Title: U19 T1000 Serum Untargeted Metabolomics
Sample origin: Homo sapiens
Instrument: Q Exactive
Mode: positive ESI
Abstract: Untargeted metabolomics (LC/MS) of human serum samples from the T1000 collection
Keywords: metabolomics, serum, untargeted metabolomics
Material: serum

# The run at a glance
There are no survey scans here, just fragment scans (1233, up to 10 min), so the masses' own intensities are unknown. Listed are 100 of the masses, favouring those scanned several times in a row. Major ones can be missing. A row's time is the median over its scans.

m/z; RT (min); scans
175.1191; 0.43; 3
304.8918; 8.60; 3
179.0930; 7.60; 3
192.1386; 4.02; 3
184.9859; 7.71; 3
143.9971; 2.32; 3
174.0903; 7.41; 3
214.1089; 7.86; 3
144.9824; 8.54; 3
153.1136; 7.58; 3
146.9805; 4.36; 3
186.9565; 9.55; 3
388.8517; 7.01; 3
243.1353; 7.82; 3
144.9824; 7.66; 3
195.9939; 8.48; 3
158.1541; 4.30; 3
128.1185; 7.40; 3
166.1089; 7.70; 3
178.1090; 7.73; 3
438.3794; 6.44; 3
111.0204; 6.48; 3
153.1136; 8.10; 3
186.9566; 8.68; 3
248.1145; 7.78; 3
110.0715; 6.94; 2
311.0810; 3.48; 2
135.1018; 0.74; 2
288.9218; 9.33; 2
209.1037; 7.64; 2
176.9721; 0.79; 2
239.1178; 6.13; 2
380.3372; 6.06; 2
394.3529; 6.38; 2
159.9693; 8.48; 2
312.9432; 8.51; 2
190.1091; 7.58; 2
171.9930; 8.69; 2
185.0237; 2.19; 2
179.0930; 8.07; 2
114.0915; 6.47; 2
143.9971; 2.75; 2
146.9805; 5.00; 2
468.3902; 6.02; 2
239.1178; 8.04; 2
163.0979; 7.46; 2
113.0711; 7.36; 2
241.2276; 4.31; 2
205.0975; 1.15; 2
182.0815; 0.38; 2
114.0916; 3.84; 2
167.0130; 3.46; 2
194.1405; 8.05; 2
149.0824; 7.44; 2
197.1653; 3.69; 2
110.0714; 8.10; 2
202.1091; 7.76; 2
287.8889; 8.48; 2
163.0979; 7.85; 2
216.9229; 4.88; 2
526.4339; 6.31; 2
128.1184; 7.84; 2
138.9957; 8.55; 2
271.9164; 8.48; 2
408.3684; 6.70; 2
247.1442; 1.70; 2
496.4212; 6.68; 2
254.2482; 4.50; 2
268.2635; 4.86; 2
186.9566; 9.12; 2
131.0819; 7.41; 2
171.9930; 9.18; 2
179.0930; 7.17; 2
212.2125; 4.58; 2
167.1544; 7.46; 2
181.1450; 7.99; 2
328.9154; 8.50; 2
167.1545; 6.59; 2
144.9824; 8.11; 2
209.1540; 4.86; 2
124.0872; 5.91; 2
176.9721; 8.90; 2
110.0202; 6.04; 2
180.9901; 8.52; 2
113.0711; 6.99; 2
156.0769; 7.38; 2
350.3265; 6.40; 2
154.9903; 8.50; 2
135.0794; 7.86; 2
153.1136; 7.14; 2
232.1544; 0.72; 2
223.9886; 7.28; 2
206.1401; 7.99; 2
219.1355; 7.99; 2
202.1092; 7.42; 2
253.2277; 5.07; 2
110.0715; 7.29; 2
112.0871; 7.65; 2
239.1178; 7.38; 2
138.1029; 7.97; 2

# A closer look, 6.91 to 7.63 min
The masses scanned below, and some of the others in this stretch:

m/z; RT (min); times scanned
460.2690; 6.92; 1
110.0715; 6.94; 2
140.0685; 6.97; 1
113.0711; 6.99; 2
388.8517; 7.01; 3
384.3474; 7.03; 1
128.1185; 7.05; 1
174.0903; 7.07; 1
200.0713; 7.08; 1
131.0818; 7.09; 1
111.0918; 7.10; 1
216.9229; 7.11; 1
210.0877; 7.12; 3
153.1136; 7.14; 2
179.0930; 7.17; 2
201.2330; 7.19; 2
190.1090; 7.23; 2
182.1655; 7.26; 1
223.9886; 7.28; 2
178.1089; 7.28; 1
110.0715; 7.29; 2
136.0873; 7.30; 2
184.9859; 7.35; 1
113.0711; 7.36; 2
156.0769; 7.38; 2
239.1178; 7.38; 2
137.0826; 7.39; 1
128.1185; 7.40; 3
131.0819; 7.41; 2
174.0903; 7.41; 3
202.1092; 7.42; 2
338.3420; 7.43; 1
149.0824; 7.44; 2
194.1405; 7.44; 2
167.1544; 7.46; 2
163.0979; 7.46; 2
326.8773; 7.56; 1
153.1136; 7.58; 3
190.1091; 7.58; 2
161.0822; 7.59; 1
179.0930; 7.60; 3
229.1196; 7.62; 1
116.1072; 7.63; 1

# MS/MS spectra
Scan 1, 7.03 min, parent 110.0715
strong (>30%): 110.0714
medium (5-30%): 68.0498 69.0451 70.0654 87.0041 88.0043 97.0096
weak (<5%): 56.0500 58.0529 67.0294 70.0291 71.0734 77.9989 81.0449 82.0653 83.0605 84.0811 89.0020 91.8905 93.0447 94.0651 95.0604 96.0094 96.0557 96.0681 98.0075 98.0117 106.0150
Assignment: Ion formula C5H8N3+; adduct and structure open. Confidence 1.00.
Peak formulas, by exact mass: 56.0500 = C3H6N+; 67.0294 = C3H3N2+; 68.0498 = C4H6N+; 69.0451 = C3H5N2+; 70.0654 = C4H8N+; 81.0449 = C4H5N2+; 83.0605 = C4H7N2+; 93.0447 = C5H5N2+; 96.0557 = C4H6N3+; 110.0714 = C5H8N3+ precursor

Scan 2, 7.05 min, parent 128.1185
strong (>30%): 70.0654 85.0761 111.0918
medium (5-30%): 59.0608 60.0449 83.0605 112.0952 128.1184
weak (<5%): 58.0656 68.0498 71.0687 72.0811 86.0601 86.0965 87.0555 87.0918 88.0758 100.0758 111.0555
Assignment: Ion formula C6H14N3+; adduct and structure open. Confidence 1.00.
Structure candidates for C6H13N3 [M+H]+, most likely first: 2-(2-methyl-4,5-dihydroimidazol-1-yl)ethanamine, CC1=NCCN1CCN 10%; something else 90%
Peak formulas, by exact mass: 59.0608 = C2H7N2+; 70.0654 = C4H8N+; 83.0605 = C4H7N2+; 85.0761 = C4H9N2+; 87.0918 = C4H11N2+; 111.0918 = C6H11N2+; 128.1184 = C6H14N3+ precursor

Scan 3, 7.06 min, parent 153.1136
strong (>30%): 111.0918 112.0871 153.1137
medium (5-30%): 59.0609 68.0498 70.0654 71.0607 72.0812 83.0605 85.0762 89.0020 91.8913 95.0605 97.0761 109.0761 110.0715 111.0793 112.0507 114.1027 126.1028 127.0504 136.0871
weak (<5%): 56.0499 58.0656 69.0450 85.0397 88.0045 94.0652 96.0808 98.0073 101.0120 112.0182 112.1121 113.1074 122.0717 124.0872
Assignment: Ion formula C7H13N4+; adduct and structure open. Confidence 0.98.
Peak formulas, by exact mass: 58.0656 = C3H8N+; 59.0609 = C2H7N2+; 68.0498 = C4H6N+; 70.0654 = C4H8N+; 71.0607 = C3H7N2+; 72.0812 = C4H10N+; 83.0605 = C4H7N2+; 85.0762 = C4H9N2+; 95.0605 = C5H7N2+; 96.0808 = C6H10N+; 97.0761 = C5H9N2+; 109.0761 = C6H9N2+; 110.0715 = C5H8N3+; 111.0918 = C6H11N2+; 112.0871 = C5H10N3+; 113.1074 = C6H13N2+; 114.1027 = C5H12N3+; 126.1028 = C6H12N3+; 136.0871 = C7H10N3+; 153.1137 = C7H13N4+ precursor

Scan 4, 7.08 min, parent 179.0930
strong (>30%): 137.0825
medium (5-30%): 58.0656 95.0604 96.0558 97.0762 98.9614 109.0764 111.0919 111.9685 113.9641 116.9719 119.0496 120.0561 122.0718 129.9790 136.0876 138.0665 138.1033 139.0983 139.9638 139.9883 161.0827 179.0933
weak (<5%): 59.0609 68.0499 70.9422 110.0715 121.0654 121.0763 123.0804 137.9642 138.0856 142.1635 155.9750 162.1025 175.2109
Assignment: Ion formula C8H11N4O+; adduct and structure open. Confidence 0.96.
Peak formulas, by exact mass: 58.0656 = C3H8N+; 59.0609 = C2H7N2+; 68.0499 = C4H6N+; 95.0604 = C5H7N2+; 96.0558 = C4H6N3+; 97.0762 = C5H9N2+; 109.0764 = C6H9N2+; 110.0715 = C5H8N3+; 111.0919 = C6H11N2+; 120.0561 = C6H6N3+; 122.0718 = C6H8N3+; 136.0876 = C7H10N3+; 137.0825 = C6H9N4+; 138.0665 = C6H8N3O+; 161.0827 = C8H9N4+; 179.0933 = C8H11N4O+ precursor

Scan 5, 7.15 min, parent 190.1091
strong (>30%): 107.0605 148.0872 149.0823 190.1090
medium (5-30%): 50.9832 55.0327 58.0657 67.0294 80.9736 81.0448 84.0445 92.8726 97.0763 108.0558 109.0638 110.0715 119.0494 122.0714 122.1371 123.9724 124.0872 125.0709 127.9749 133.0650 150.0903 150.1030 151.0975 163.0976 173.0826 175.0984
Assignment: Ion formula C9H12N5+; adduct and structure open. Confidence 0.97.
Peak formulas, by exact mass: 58.0657 = C3H8N+; 67.0294 = C3H3N2+; 81.0448 = C4H5N2+; 97.0763 = C5H9N2+; 107.0605 = C6H7N2+; 108.0558 = C5H6N3+; 109.0638 = C5H7N3+•; 110.0715 = C5H8N3+; 122.0714 = C6H8N3+; 124.0872 = C6H10N3+; 148.0872 = C8H10N3+; 149.0823 = C7H9N4+; 150.1030 = C8H12N3+; 151.0975 = C7H11N4+; 163.0976 = C8H11N4+; 173.0826 = C9H9N4+; 190.1090 = C9H12N5+ precursor

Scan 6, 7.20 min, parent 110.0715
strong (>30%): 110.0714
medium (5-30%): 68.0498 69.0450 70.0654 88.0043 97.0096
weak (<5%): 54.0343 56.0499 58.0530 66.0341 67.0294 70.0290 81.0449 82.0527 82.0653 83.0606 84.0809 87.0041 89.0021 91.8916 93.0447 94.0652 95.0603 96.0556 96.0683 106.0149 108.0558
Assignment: Ion formula C5H8N3+; adduct and structure open. Confidence 1.00.
Peak formulas, by exact mass: 56.0499 = C3H6N+; 68.0498 = C4H6N+; 69.0450 = C3H5N2+; 70.0654 = C4H8N+; 81.0449 = C4H5N2+; 83.0606 = C4H7N2+; 93.0447 = C5H5N2+; 96.0556 = C4H6N3+; 110.0714 = C5H8N3+ precursor

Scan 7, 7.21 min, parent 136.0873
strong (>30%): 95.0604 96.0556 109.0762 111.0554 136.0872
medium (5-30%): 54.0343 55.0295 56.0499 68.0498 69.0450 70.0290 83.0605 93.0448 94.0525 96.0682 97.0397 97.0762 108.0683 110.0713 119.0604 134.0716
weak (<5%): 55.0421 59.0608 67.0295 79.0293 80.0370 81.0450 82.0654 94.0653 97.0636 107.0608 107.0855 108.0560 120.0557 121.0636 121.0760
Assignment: Ion formula C7H10N3+; adduct and structure open. Confidence 0.94.
Peak formulas, by exact mass: 54.0343 = C3H4N+; 55.0295 = C2H3N2+; 56.0499 = C3H6N+; 59.0608 = C2H7N2+; 68.0498 = C4H6N+; 69.0450 = C3H5N2+; 79.0293 = C4H3N2+; 82.0654 = C5H8N+; 83.0605 = C4H7N2+; 93.0448 = C5H5N2+; 94.0525 = C5H6N2+•; 94.0653 = C6H8N+; 95.0604 = C5H7N2+; 96.0556 = C4H6N3+; 97.0762 = C5H9N2+; 109.0762 = C6H9N2+; 110.0713 = C5H8N3+; 119.0604 = C7H7N2+; 120.0557 = C6H6N3+; 136.0872 = C7H10N3+ precursor

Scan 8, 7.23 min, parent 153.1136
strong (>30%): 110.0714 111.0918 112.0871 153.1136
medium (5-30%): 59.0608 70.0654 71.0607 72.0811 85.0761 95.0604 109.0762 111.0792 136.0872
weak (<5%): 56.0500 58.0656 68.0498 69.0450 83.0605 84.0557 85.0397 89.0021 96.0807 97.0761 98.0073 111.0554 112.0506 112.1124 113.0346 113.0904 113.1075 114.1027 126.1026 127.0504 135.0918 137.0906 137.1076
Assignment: Ion formula C7H13N4+; adduct and structure open. Confidence 0.98.
Peak formulas, by exact mass: 59.0608 = C2H7N2+; 68.0498 = C4H6N+; 69.0450 = C3H5N2+; 70.0654 = C4H8N+; 71.0607 = C3H7N2+; 72.0811 = C4H10N+; 83.0605 = C4H7N2+; 85.0761 = C4H9N2+; 95.0604 = C5H7N2+; 97.0761 = C5H9N2+; 109.0762 = C6H9N2+; 110.0714 = C5H8N3+; 111.0918 = C6H11N2+; 112.0871 = C5H10N3+; 113.1075 = C6H13N2+; 114.1027 = C5H12N3+; 136.0872 = C7H10N3+; 153.1136 = C7H13N4+ precursor

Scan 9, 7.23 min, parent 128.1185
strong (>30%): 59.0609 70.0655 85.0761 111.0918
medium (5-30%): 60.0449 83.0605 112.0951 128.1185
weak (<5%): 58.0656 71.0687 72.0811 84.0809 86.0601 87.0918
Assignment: Ion formula C6H14N3+; adduct and structure open. Confidence 1.00.
Structure candidates for C6H13N3 [M+H]+, most likely first: 2-(2-methyl-4,5-dihydroimidazol-1-yl)ethanamine, CC1=NCCN1CCN 10%; something else 90%
Peak formulas, by exact mass: 59.0609 = C2H7N2+; 70.0655 = C4H8N+; 83.0605 = C4H7N2+; 85.0761 = C4H9N2+; 111.0918 = C6H11N2+; 128.1185 = C6H14N3+ precursor

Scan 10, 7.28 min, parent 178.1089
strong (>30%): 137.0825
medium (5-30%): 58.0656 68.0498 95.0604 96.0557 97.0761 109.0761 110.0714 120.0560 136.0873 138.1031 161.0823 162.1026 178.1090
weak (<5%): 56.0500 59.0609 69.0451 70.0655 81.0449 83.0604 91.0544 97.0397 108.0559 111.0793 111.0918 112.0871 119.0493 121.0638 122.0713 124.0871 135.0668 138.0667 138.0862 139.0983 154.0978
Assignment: Ion formula C8H12N5+; adduct and structure open. Confidence 1.00.
Peak formulas, by exact mass: 58.0656 = C3H8N+; 68.0498 = C4H6N+; 95.0604 = C5H7N2+; 96.0557 = C4H6N3+; 97.0761 = C5H9N2+; 109.0761 = C6H9N2+; 110.0714 = C5H8N3+; 120.0560 = C6H6N3+; 122.0713 = C6H8N3+; 135.0668 = C6H7N4+; 136.0873 = C7H10N3+; 137.0825 = C6H9N4+; 138.1031 = C7H12N3+; 139.0983 = C6H11N4+; 161.0823 = C8H9N4+; 178.1090 = C8H12N5+ precursor

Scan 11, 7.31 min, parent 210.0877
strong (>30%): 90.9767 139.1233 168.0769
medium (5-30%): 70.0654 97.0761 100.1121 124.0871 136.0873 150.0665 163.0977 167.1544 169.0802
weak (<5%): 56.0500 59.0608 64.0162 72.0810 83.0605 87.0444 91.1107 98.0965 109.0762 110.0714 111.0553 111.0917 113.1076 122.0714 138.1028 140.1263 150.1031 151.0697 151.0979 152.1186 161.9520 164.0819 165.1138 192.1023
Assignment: Ion formula C9H12N3O3+; adduct and structure open. Confidence 0.99.
Peak formulas, by exact mass: 70.0654 = C4H8N+; 97.0761 = C5H9N2+; 111.0553 = C5H7N2O+; 111.0917 = C6H11N2+; 122.0714 = C6H8N3+; 124.0871 = C6H10N3+; 136.0873 = C7H10N3+; 150.0665 = C7H8N3O+; 164.0819 = C8H10N3O+; 168.0769 = C7H10N3O2+

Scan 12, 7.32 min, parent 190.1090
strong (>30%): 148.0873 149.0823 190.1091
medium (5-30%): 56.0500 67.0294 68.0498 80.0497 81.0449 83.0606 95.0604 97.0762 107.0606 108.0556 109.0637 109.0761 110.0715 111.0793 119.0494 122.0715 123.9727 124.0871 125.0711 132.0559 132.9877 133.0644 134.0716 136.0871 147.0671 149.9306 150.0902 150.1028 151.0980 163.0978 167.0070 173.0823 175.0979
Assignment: Ion formula C9H12N5+; adduct and structure open. Confidence 0.99.
Peak formulas, by exact mass: 56.0500 = C3H6N+; 67.0294 = C3H3N2+; 68.0498 = C4H6N+; 80.0497 = C5H6N+; 81.0449 = C4H5N2+; 83.0606 = C4H7N2+; 95.0604 = C5H7N2+; 97.0762 = C5H9N2+; 107.0606 = C6H7N2+; 108.0556 = C5H6N3+; 109.0637 = C5H7N3+•; 109.0761 = C6H9N2+; 110.0715 = C5H8N3+; 122.0715 = C6H8N3+; 124.0871 = C6H10N3+; 132.0559 = C7H6N3+; 134.0716 = C7H8N3+; 136.0871 = C7H10N3+; 147.0671 = C7H7N4+; 148.0873 = C8H10N3+; 149.0823 = C7H9N4+; 150.0902 = C7H10N4+•; 150.1028 = C8H12N3+; 151.0980 = C7H11N4+; 163.0978 = C8H11N4+; 173.0823 = C9H9N4+; 190.1091 = C9H12N5+ precursor

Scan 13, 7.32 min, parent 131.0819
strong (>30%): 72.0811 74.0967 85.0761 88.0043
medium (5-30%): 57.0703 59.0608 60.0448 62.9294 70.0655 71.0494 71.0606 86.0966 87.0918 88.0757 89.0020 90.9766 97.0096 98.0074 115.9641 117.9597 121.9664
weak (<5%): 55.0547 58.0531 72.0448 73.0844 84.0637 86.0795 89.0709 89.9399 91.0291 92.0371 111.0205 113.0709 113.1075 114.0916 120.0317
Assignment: Likely formula C5H10N2O2 ([M+H]+, ion C5H11N2O2+). Confidence 0.95.
Peak formulas, by exact mass: 57.0703 = C4H9+; 59.0608 = C2H7N2+; 60.0448 = C2H6NO+; 70.0655 = C4H8N+; 71.0494 = C4H7O+; 71.0606 = C3H7N2+; 72.0811 = C4H10N+; 85.0761 = C4H9N2+; 87.0918 = C4H11N2+; 88.0757 = C4H10NO+; 113.0709 = C5H9N2O+

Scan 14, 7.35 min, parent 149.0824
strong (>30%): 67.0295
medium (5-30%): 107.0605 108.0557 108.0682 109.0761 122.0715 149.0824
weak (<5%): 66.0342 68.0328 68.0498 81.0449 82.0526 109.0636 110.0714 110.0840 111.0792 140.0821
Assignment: Ion formula C7H9N4+; adduct and structure open. Confidence 1.00.
Peak formulas, by exact mass: 66.0342 = C4H4N+; 67.0295 = C3H3N2+; 107.0605 = C6H7N2+; 108.0557 = C5H6N3+; 108.0682 = C6H8N2+•; 109.0761 = C6H9N2+; 122.0715 = C6H8N3+; 149.0824 = C7H9N4+ precursor

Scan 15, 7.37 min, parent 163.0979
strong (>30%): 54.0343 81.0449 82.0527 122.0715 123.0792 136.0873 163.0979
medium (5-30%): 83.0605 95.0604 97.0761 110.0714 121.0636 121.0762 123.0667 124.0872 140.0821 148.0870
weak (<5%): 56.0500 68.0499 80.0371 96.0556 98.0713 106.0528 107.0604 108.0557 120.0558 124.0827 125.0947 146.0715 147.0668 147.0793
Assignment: Ion formula C8H11N4+; adduct and structure open. Confidence 1.00.
Peak formulas, by exact mass: 54.0343 = C3H4N+; 81.0449 = C4H5N2+; 83.0605 = C4H7N2+; 95.0604 = C5H7N2+; 96.0556 = C4H6N3+; 97.0761 = C5H9N2+; 98.0713 = C4H8N3+; 110.0714 = C5H8N3+; 121.0636 = C6H7N3+•; 121.0762 = C7H9N2+; 122.0715 = C6H8N3+; 123.0667 = C5H7N4+; 123.0792 = C6H9N3+•; 124.0872 = C6H10N3+; 136.0873 = C7H10N3+; 163.0979 = C8H11N4+ precursor

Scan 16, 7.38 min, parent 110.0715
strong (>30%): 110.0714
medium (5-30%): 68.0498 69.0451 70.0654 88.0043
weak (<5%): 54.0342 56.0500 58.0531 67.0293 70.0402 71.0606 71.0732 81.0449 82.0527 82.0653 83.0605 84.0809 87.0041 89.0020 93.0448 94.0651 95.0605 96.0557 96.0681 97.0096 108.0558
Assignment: Ion formula C5H8N3+; adduct and structure open. Confidence 1.00.
Peak formulas, by exact mass: 56.0500 = C3H6N+; 68.0498 = C4H6N+; 69.0451 = C3H5N2+; 70.0654 = C4H8N+; 81.0449 = C4H5N2+; 83.0605 = C4H7N2+; 93.0448 = C5H5N2+; 96.0557 = C4H6N3+; 110.0714 = C5H8N3+ precursor

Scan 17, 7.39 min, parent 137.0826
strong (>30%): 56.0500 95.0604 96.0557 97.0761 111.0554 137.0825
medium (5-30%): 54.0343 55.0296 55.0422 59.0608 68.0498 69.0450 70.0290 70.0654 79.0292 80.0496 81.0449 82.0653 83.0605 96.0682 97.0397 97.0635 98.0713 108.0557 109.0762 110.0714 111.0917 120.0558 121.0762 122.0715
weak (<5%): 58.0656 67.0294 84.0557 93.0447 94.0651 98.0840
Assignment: Ion formula C6H9N4+; adduct and structure open. Confidence 0.96.
Peak formulas, by exact mass: 54.0343 = C3H4N+; 55.0296 = C2H3N2+; 56.0500 = C3H6N+; 59.0608 = C2H7N2+; 68.0498 = C4H6N+; 69.0450 = C3H5N2+; 70.0654 = C4H8N+; 79.0292 = C4H3N2+; 80.0496 = C5H6N+; 81.0449 = C4H5N2+; 82.0653 = C5H8N+; 83.0605 = C4H7N2+; 95.0604 = C5H7N2+; 96.0557 = C4H6N3+; 97.0761 = C5H9N2+; 98.0713 = C4H8N3+; 108.0557 = C5H6N3+; 110.0714 = C5H8N3+; 120.0558 = C6H6N3+; 137.0825 = C6H9N4+ precursor

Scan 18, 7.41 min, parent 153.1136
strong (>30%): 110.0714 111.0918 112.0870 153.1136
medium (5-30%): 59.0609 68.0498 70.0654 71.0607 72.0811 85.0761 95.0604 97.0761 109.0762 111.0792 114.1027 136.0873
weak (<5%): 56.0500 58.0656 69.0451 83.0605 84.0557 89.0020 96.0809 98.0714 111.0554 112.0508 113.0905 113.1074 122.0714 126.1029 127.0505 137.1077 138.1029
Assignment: Ion formula C7H13N4+; adduct and structure open. Confidence 0.98.
Peak formulas, by exact mass: 59.0609 = C2H7N2+; 68.0498 = C4H6N+; 69.0451 = C3H5N2+; 70.0654 = C4H8N+; 71.0607 = C3H7N2+; 72.0811 = C4H10N+; 83.0605 = C4H7N2+; 85.0761 = C4H9N2+; 95.0604 = C5H7N2+; 97.0761 = C5H9N2+; 109.0762 = C6H9N2+; 110.0714 = C5H8N3+; 111.0918 = C6H11N2+; 112.0870 = C5H10N3+; 113.1074 = C6H13N2+; 114.1027 = C5H12N3+; 126.1029 = C6H12N3+; 136.0873 = C7H10N3+; 153.1136 = C7H13N4+ precursor

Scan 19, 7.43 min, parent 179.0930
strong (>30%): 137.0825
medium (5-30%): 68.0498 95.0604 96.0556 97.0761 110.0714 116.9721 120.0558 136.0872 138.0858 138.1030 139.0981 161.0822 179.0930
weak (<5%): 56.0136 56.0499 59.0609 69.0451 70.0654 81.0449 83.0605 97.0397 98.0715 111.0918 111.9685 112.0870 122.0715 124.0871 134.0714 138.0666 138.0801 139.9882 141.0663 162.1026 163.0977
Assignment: Ion formula C8H11N4O+; adduct and structure open. Confidence 0.96.
Peak formulas, by exact mass: 68.0498 = C4H6N+; 95.0604 = C5H7N2+; 96.0556 = C4H6N3+; 97.0761 = C5H9N2+; 110.0714 = C5H8N3+; 112.0870 = C5H10N3+; 120.0558 = C6H6N3+; 122.0715 = C6H8N3+; 136.0872 = C7H10N3+; 137.0825 = C6H9N4+; 138.0666 = C6H8N3O+; 161.0822 = C8H9N4+; 179.0930 = C8H11N4O+ precursor

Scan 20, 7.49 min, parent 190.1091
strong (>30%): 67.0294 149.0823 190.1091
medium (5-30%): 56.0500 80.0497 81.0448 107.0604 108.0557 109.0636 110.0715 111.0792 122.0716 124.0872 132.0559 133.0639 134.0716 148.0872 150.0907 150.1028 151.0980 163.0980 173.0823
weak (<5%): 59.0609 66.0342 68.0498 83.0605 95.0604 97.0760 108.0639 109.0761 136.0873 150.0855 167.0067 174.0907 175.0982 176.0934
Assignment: Ion formula C9H12N5+; adduct and structure open. Confidence 0.99.
Peak formulas, by exact mass: 56.0500 = C3H6N+; 67.0294 = C3H3N2+; 68.0498 = C4H6N+; 80.0497 = C5H6N+; 81.0448 = C4H5N2+; 83.0605 = C4H7N2+; 97.0760 = C5H9N2+; 107.0604 = C6H7N2+; 108.0557 = C5H6N3+; 109.0761 = C6H9N2+; 110.0715 = C5H8N3+; 122.0716 = C6H8N3+; 124.0872 = C6H10N3+; 132.0559 = C7H6N3+; 134.0716 = C7H8N3+; 148.0872 = C8H10N3+; 149.0823 = C7H9N4+; 150.1028 = C8H12N3+; 151.0980 = C7H11N4+; 163.0980 = C8H11N4+; 173.0823 = C9H9N4+; 190.1091 = C9H12N5+ precursor

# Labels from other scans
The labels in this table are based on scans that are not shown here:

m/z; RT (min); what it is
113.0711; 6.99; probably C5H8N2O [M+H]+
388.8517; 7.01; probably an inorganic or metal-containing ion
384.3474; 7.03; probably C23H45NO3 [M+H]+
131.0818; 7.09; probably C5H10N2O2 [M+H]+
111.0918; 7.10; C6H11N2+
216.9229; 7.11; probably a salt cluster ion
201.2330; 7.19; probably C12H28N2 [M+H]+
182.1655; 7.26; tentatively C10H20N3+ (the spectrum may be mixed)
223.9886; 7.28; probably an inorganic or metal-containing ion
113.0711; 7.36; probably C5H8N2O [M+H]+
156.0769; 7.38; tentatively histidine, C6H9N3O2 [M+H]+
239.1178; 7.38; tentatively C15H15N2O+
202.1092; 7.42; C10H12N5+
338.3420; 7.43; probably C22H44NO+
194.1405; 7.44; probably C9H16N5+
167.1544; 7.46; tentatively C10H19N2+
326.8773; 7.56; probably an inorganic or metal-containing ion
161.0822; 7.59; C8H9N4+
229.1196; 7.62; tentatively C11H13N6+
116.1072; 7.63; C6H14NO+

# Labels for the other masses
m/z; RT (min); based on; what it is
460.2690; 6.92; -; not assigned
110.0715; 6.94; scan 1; C5H8N3+
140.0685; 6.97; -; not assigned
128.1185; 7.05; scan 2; C6H14N3+
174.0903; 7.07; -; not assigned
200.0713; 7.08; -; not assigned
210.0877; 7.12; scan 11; C9H12N3O3+
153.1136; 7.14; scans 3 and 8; C7H13N4+
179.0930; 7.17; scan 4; C8H11N4O+
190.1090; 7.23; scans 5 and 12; C9H12N5+
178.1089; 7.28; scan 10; C8H12N5+
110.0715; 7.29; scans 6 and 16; C5H8N3+
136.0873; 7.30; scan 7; C7H10N3+
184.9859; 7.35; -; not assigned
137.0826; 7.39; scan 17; C6H9N4+
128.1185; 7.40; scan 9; C6H14N3+
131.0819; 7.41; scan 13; probably C5H10N2O2 [M+H]+
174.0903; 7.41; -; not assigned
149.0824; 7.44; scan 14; C7H9N4+
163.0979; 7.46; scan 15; C8H11N4+
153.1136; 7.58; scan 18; C7H13N4+
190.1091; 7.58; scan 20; C9H12N5+
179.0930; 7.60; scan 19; C8H11N4O+